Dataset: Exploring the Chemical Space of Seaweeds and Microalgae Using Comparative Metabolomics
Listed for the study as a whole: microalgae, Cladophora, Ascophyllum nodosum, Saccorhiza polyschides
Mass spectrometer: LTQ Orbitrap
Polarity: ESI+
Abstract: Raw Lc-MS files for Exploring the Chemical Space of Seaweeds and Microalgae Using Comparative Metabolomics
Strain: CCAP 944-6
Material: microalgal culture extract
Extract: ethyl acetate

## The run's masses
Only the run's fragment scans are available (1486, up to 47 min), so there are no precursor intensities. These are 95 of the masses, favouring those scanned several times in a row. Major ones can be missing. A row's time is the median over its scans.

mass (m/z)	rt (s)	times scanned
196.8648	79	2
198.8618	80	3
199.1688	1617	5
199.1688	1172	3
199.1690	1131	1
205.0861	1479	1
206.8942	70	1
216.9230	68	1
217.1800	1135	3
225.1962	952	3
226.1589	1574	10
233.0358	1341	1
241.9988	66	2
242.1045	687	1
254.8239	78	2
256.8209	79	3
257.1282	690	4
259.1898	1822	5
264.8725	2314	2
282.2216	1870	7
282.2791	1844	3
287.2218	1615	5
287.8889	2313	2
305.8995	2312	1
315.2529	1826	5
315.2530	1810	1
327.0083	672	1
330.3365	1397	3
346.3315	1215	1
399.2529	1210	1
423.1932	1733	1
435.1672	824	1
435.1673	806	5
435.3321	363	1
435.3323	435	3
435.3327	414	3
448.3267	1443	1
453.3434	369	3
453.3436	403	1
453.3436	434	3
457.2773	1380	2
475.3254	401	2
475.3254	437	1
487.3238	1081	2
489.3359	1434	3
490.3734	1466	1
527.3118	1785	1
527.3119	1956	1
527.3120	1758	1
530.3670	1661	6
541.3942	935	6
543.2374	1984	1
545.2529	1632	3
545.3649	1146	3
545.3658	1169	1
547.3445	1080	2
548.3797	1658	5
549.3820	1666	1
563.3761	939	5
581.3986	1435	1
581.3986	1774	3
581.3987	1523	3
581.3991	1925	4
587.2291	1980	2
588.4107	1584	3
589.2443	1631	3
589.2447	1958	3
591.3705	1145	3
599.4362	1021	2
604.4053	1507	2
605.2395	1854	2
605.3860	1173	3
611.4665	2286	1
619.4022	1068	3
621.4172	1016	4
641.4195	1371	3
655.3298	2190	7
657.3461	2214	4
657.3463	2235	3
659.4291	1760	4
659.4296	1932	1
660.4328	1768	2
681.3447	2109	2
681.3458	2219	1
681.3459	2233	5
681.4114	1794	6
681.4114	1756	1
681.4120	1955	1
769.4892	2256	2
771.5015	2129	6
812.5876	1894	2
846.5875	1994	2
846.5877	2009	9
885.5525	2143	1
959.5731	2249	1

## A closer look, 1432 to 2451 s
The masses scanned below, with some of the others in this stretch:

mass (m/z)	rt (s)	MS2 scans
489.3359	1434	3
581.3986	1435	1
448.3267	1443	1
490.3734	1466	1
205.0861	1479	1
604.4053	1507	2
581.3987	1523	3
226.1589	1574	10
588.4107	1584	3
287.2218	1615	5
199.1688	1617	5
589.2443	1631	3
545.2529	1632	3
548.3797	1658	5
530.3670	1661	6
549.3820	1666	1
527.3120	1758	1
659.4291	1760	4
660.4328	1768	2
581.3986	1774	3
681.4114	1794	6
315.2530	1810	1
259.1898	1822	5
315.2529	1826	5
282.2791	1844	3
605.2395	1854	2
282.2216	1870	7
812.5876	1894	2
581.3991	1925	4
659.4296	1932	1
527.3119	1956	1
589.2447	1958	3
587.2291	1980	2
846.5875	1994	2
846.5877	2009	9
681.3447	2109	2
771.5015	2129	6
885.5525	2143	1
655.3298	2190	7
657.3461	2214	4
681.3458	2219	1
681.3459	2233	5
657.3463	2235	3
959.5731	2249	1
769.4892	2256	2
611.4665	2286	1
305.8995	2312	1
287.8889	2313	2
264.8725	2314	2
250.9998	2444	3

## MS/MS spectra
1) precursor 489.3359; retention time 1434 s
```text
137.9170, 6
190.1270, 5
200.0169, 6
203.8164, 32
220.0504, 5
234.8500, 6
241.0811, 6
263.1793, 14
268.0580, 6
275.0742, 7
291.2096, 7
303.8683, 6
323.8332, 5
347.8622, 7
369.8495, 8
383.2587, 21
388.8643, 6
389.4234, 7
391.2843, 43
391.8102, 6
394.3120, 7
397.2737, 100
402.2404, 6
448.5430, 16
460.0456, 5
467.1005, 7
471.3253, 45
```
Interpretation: Neutral losses: H2O to 471.3253. Ranked ion formulas (unconfirmed): C25H49N2O5S+ 0.66. If right, neutral C25H48N2O5S, [M+H]+. Under C25H49N2O5S+: fragment formulas: 471.3253 C25H47N2O4S+, 397.2737 C18H41N2O5S+, 391.2843 C24H39O4+, 291.2096 C14H31N2O2S+, 190.1270 C9H20NOS+.

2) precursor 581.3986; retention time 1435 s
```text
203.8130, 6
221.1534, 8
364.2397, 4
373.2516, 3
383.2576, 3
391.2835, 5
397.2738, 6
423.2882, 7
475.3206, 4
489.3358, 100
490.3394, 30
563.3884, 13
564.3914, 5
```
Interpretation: Neutral losses: H2O to 563.3884. Ranked ion formulas (unconfirmed): C32H57N2O5S+ 0.16.

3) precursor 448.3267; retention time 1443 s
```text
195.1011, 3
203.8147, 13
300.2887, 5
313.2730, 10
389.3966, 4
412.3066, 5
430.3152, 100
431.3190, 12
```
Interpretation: Tentative composition C23H46NO7+. A better scan would help confirm this.
Peak assignments:
  313.2730: C19H37O3+ (loss of C4H9NO4)
  412.3066: C23H42NO5+ (loss of 2 H2O)
  430.3152: C23H44NO6+ (loss of H2O)

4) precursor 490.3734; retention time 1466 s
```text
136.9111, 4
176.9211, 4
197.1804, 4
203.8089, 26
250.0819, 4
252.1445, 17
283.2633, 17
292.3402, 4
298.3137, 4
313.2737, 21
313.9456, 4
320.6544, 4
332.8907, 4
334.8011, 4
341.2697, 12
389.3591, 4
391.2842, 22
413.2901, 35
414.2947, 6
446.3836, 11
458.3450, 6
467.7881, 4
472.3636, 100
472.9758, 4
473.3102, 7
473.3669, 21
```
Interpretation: Neutral losses: H2O to 472.3636, CO2 to 446.3836. Ranked ion formulas (unconfirmed): C26H52NO7+ 0.94. If right, neutral C26H51NO7, [M+H]+. Under C26H52NO7+: fragments: 472.3636 C26H50NO6+, 446.3836 C25H52NO5+, 413.2901 C23H41O6+, 391.2842 C24H39O4+, 313.2737 C19H37O3+, 283.2633 C18H35O2+, 252.1445 C10H22NO6+.

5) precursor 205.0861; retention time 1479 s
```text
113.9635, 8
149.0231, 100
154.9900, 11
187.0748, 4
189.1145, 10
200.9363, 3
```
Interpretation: Tentatively Monobutyl phthalate, CCCCOC(=O)c1ccccc1C(=O)O or a related isomer (C12H14O4, [M+H-H2O]+).
Peak assignments:
  149.0231: C8H5O3+ (loss of C4H8)
Candidates for C12H14O4 [M+H-H2O]+, with the chance of each:
  Monobutyl phthalate, CCCCOC(=O)c1ccccc1C(=O)O (0.34)
  something else (0.66)

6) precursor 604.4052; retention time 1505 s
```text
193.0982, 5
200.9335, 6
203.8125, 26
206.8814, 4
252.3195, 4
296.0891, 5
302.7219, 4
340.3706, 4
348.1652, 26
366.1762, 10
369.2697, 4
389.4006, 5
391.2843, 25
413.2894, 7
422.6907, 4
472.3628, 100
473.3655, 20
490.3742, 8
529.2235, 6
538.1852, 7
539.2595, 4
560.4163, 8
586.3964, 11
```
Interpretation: Neutral losses: C5H8O4 to 472.3628. Ranked ion formulas (unconfirmed): C31H58NO10+ 0.72. If right, neutral C31H57NO10, [M+H]+. Under C31H58NO10+: fragments: 586.3964 C31H56NO9+, 560.4163 C30H58NO8+, 490.3742 C26H52NO7+, 472.3628 C26H50NO6+, 413.2894 C23H41O6+, 366.1762 C15H28NO9+, 348.1652 C15H26NO8+.

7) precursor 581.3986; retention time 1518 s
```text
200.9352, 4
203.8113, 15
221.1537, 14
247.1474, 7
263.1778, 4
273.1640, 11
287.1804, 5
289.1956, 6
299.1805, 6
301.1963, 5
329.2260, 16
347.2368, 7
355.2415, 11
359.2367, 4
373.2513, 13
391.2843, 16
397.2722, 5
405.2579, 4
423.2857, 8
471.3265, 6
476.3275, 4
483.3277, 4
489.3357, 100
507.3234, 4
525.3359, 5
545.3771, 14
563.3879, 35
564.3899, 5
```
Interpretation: Neutral losses: H2O to 563.3879, 2 H2O to 545.3771.

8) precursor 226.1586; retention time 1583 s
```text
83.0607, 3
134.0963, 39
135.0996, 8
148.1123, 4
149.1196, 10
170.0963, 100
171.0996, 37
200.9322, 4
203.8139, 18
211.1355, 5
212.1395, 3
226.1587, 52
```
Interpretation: Composition C16H20N+; not identified further. A better scan would help confirm this.
Peak assignments:
  134.0963: C9H12N+ (loss of C7H8)
  148.1123: C10H14N+ (loss of C6H6)
  170.0963: C12H12N+ (loss of C4H8)
  226.1587: precursor

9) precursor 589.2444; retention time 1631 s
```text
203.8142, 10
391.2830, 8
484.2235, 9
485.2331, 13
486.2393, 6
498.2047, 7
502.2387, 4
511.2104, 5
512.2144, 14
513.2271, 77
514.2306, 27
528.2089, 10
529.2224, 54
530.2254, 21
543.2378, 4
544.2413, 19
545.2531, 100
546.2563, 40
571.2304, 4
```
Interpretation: Tentative composition C35H33N4O5+.
Peak assignments:
  484.2235: C29H30N3O4+ (loss of C6H3NO)
  513.2271: C33H29N4O2+ (loss of C2H4O3)
  529.2224: C33H29N4O3+ (loss of C2H4O2)
  543.2378: C34H31N4O3+ (loss of CH2O2)
  545.2531: C34H33N4O3+ (loss of CO2)
Candidates for C35H32N4O5 [M+H]+, with the chance of each:
  C=Cc1c(C)c2[nH]c1=CC1=NC(=CC3=C(C)C4=C(O)C(C(=O)OC)C(=C5N=C(C=2)C(C)=C5C=CC(=O)O)C4=N3)C(CC)=C1C (0.12)
  something else (0.88)

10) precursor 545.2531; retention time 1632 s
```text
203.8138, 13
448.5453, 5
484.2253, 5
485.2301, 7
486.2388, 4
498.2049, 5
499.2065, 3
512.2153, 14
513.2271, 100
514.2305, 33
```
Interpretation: Tentative composition C34H33N4O3+.
Peak assignments:
  513.2271: C33H29N4O2+ (loss of CH4O)

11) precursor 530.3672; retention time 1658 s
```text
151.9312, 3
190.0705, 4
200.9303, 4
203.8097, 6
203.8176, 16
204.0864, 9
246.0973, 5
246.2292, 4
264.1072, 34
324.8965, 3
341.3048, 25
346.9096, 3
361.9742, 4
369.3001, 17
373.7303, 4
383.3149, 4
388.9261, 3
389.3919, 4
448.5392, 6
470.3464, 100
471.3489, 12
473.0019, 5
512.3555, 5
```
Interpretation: Tentative composition C28H52NO8+. Another ion of the same compound would help confirm this.
Peak assignments:
  190.0705: C7H12NO5+
  204.0864: C8H14NO5+
  246.0973: C10H16NO6+
  264.1072: C10H18NO7+
  341.3048: C21H41O3+ (loss of C7H11NO5)
  369.3001: C22H41O4+ (loss of C6H11NO4)
  470.3464: C26H48NO6+ (loss of C2H4O2)

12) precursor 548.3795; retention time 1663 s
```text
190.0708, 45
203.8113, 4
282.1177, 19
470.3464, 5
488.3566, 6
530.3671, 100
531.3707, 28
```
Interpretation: C28H54NO9+; most likely C28H53NO9 as [M+H]+. No structure assigned.

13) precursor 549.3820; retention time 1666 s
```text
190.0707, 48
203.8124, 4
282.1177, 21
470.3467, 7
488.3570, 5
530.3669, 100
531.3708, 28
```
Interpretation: Tentative composition C28H54NO9+. The selected precursor is its M+1 isotope peak.

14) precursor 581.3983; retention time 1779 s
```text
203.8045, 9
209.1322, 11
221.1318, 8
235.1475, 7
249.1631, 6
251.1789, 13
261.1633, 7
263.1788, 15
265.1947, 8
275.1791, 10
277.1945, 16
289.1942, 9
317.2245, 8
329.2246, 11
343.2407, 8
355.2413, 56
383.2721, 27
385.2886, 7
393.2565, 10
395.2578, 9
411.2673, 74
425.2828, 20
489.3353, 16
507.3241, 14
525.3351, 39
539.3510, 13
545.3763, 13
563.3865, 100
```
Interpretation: C40H53O3+; most likely C40H52O3 as [M+H]+. No structure assigned.
Peak assignments:
  209.1322: C16H17+
  221.1318: C17H17+
  235.1475: C18H19+
  249.1631: C19H21+
  251.1789: C19H23+
  261.1633: C20H21+
  263.1788: C20H23+
  265.1947: C20H25+
  275.1791: C21H23+
  277.1945: C21H25+
  289.1942: C22H25+
  355.2413: C27H31+
  385.2886: C29H37+ (loss of C11H16O3)
  393.2565: C30H33+ (loss of C10H20O3)
  395.2578: C26H35O3+ (loss of C14H18)
  411.2673: C30H35O+ (loss of C10H18O2)
  425.2828: C31H37O+ (loss of C9H16O2)
  489.3353: C33H45O3+ (loss of C7H8)
  525.3351: C36H45O3+ (loss of C4H8)
  539.3510: C37H47O3+ (loss of C3H6)
  545.3763: C40H49O+ (loss of 2 H2O)

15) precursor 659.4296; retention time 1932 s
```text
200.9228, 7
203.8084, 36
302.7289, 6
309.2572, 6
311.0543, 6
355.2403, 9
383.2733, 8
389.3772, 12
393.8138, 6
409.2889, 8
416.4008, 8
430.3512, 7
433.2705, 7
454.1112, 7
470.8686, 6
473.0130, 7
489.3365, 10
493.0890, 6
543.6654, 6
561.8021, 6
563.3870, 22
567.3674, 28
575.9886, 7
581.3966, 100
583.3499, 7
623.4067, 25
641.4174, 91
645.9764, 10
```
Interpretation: Tentative composition C42H59O6+. A better scan would help confirm this.

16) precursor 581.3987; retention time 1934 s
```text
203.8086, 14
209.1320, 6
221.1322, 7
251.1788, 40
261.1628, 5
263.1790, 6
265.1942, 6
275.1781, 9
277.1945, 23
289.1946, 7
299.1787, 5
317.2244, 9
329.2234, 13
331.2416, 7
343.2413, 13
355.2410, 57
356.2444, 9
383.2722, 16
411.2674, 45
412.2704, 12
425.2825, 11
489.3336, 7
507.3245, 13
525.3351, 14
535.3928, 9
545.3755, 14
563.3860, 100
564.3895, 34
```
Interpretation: C40H53O3+; most likely C40H52O3 as [M+H]+. No structure assigned.
Peak assignments:
  209.1320: C16H17+
  221.1322: C17H17+
  251.1788: C19H23+
  261.1628: C20H21+
  263.1790: C20H23+
  265.1942: C20H25+
  277.1945: C21H25+
  289.1946: C22H25+
  299.1787: C23H23+
  331.2416: C25H31+
  343.2413: C26H31+
  355.2410: C27H31+
  383.2722: C29H35+ (loss of C11H18O3)
  411.2674: C30H35O+ (loss of C10H18O2)
  507.3245: C36H43O2+ (loss of C4H10O)
  525.3351: C36H45O3+ (loss of C4H8)
  535.3928: C39H51O+ (loss of CH2O2)

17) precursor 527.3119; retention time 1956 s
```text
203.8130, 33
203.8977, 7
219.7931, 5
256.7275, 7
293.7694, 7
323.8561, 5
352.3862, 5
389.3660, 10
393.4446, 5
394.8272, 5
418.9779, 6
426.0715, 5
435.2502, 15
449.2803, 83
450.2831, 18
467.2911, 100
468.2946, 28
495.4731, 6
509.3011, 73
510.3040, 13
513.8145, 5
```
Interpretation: Neutral losses: H2O to 509.3011, C2H4O2 to 467.2911. Ranked ion formulas (unconfirmed): C30H43N2O6+ 0.92. Under C30H43N2O6+: fragments: 509.3011 C30H41N2O5+, 467.2911 C28H39N2O4+, 449.2803 C28H37N2O3+, 435.2502 C23H35N2O6+.

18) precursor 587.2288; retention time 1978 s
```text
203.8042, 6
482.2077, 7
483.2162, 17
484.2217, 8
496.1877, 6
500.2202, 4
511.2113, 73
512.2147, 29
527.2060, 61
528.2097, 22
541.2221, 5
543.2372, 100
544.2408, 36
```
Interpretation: Unknown.

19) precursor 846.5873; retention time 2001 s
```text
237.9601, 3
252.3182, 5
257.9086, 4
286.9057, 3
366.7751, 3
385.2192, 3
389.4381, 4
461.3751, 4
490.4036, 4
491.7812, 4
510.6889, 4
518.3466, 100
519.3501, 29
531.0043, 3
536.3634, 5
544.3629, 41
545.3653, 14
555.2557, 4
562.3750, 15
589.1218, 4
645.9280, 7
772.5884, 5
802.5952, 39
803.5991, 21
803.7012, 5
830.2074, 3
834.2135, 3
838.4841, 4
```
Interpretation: Tentative composition C52H80NO8+.
Peak assignments:
  518.3466: C30H48NO6+
  544.3629: C32H50NO6+
  562.3750: C32H52NO7+
  772.5884: C50H78NO5+ (loss of C2H2O3)

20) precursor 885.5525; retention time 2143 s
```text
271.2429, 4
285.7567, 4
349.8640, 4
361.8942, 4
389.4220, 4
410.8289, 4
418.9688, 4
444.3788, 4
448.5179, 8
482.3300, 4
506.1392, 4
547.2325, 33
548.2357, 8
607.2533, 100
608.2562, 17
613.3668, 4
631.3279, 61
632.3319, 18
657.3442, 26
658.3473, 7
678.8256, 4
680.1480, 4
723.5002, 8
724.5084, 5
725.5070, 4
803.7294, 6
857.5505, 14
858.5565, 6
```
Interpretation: C55H73N4O6+; most likely C55H72N4O6 as [M+H]+. No structure assigned.
Peak assignments:
  547.2325: C33H31N4O4+
  607.2533: C35H35N4O6+
  631.3279: C39H43N4O4+
  657.3442: C41H45N4O4+
  723.5002: C49H63N4O+ (loss of C6H10O5)
  724.5084: C51H66NO2+ (loss of C4H7N3O4)
Candidates for C55H72N4O6 [M+H]+, with the chance of each:
  Pheophytin-b, C=Cc1c(C)c2cc3nc(c4c5[nH]c(cc6nc(cc1[nH]2)C(C=O)=C6CC)c(C)c5C(=O)C4C(=O)OC)C(CCC(=O)OCC=C(C)CCCC(C)CCCC(C)CCCC(C)C)C3C (0.09)
  C=CC1=C(C)c2cc3[nH]c(c4c5nc(cc6[nH]c(cc1n2)c(C=O)c6CC)C(C)=C5C(=O)C4C(=O)OC)C(CCC(=O)OCC=C(C)CCCC(C)CCCC(C)CCCC(C)C)C3C (0.03)
  something else (0.88)

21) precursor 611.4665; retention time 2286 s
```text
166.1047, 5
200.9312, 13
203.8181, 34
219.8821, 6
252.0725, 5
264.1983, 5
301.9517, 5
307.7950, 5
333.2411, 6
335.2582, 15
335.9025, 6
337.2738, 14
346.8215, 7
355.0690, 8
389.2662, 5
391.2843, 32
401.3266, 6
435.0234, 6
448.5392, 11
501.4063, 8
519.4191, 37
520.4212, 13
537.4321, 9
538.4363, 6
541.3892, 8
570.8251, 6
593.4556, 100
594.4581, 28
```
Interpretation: Tentative composition C39H63O5+.
Peak assignments:
  335.2582: C21H35O3+
  337.2738: C21H37O3+
  391.2843: C24H39O4+
  401.3266: C23H45O5+
  519.4191: C36H55O2+ (loss of C3H8O3)
  541.3892: C34H53O5+ (loss of C5H10)
  593.4556: C39H61O4+ (loss of H2O)

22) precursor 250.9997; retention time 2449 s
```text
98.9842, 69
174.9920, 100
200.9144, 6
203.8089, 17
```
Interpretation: Tentatively Bis-(1-chloro-2-propyl) phosphate, CC(CCl)OP(=O)(O)OC(C)CCl (C6H13Cl2O4P, [M+H]+). A better scan would help confirm this.
Candidates for C6H13Cl2O4P [M+H]+, with the chance of each:
  Bis-(1-chloro-2-propyl) phosphate, CC(CCl)OP(=O)(O)OC(C)CCl (0.57)
  something else (0.43)

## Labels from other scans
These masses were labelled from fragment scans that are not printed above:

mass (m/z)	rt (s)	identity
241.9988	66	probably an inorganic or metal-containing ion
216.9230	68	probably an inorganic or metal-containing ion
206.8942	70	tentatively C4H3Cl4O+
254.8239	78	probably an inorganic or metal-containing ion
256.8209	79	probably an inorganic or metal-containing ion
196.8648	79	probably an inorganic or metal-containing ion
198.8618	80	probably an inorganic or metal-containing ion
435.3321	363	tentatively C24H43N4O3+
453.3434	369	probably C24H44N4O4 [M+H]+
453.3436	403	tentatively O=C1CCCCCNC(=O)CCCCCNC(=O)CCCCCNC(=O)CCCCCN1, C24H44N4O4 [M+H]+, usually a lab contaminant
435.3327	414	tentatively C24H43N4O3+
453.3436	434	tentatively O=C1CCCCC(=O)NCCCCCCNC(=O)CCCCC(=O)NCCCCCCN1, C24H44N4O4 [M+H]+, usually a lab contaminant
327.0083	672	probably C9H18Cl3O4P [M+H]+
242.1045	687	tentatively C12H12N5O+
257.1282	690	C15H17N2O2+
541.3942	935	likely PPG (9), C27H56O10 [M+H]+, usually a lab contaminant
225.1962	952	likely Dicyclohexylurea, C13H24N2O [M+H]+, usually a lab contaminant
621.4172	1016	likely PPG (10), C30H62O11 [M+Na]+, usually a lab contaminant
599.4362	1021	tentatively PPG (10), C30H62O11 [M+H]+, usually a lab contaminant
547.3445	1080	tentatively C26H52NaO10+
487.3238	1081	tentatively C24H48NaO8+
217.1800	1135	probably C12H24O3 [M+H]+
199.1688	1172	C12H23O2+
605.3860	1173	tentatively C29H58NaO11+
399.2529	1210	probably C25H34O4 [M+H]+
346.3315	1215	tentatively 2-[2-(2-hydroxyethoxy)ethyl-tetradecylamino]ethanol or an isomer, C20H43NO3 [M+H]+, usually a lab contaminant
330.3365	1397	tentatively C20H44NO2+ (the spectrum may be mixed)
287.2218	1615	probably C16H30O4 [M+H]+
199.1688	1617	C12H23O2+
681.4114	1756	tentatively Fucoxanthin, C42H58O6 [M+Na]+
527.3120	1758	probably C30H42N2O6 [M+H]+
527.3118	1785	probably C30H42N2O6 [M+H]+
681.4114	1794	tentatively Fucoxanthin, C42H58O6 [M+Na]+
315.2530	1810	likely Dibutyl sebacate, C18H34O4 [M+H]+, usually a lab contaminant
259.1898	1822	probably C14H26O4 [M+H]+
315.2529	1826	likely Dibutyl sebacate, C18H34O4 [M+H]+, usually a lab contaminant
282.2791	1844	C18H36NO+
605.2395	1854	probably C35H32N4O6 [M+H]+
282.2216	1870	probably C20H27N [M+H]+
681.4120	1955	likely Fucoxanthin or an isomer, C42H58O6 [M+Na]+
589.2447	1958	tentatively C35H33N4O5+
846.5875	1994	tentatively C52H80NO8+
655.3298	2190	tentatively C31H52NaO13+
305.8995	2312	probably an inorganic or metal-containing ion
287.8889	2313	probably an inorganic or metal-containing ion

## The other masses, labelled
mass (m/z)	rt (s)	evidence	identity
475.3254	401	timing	probably [M+Na]+ of the molecule that gives 453.3436 (tentatively O=C1CCCCCNC(=O)CCCCCNC(=O)CCCCCNC(=O)CCCCCN1), usually a lab contaminant
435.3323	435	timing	probably [M+H-H2O]+ of the molecule that gives 453.3436 (tentatively O=C1CCCCC(=O)NCCCCCCNC(=O)CCCCC(=O)NCCCCCCN1), usually a lab contaminant
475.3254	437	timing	probably [M+Na]+ of the molecule that gives 453.3436 (tentatively O=C1CCCCC(=O)NCCCCCCNC(=O)CCCCC(=O)NCCCCCCN1), usually a lab contaminant
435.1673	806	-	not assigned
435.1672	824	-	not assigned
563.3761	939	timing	probably [M+Na]+ of the molecule that gives 541.3942 (likely PPG (9)), usually a lab contaminant
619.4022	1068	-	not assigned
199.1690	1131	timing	probably [M+H-H2O]+ of the molecule that gives 217.1800 (C12H24O3)
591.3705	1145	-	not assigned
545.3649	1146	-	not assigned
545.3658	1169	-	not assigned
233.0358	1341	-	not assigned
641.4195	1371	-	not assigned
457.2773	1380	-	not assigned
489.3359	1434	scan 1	not assigned
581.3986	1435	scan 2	not assigned
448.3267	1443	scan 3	tentatively C23H46NO7+
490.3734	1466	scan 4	not assigned
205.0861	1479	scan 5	tentatively Monobutyl phthalate or an isomer, C12H14O4 [M+H-H2O]+, usually a lab contaminant
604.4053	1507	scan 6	not assigned
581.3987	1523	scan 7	not assigned
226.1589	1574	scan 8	probably C16H20N+
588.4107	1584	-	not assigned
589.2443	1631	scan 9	tentatively C35H33N4O5+
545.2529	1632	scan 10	tentatively C34H33N4O3+
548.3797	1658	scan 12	probably C28H53NO9 [M+H]+
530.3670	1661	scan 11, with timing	probably [M+H-H2O]+ of the molecule that gives 548.3797 (C28H53NO9)
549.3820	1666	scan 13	perhaps an isotope peak of C28H54NO9+
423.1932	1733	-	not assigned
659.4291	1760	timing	probably [M+H]+ of the molecule that gives 681.4114 (tentatively Fucoxanthin)
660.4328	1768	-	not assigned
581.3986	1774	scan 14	probably C40H52O3 [M+H]+
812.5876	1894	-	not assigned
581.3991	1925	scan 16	probably C40H52O3 [M+H]+
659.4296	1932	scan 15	tentatively C42H59O6+
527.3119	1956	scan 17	not assigned
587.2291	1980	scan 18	not assigned
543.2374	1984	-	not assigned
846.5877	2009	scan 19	tentatively C52H80NO8+
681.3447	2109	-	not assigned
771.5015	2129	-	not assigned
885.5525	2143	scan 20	probably C55H72N4O6 [M+H]+
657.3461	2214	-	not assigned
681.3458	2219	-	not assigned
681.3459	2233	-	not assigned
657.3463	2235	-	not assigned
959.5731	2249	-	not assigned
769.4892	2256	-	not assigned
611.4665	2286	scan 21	tentatively C39H63O5+
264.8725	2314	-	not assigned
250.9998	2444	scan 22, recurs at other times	tentatively Bis-(1-chloro-2-propyl) phosphate, C6H13Cl2O4P [M+H]+, usually a lab contaminant (perhaps background, or a peak's tail)

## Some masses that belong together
- At 403 s, 2 masses probably come from one molecule, tentatively O=C1CCCCCNC(=O)CCCCCNC(=O)CCCCCNC(=O)CCCCCN1 (C24H44N4O4), usually a lab contaminant: 453.3436 [M+H]+ and 475.3254 [M+Na]+.
- At 434 s, 3 masses probably come from one molecule, tentatively O=C1CCCCC(=O)NCCCCCCNC(=O)CCCCC(=O)NCCCCCCN1 (C24H44N4O4), usually a lab contaminant: 453.3436 [M+H]+, 475.3254 [M+Na]+ and 435.3323 [M+H-H2O]+.
- At 935 s, 2 masses probably come from one molecule, likely PPG (9) (C27H56O10), usually a lab contaminant: 541.3942 [M+H]+ and 563.3761 [M+Na]+.
- At 1135 s, 2 masses probably come from one molecule, C12H24O3: 217.1800 [M+H]+ and 199.1690 [M+H-H2O]+.
- At 1658 s, 2 masses probably come from one molecule, C28H53NO9: 548.3797 [M+H]+ and 530.3670 [M+H-H2O]+.
- At 1756 s, 2 masses probably come from one molecule, tentatively Fucoxanthin (C42H58O6): 681.4114 [M+Na]+ and 659.4291 [M+H]+.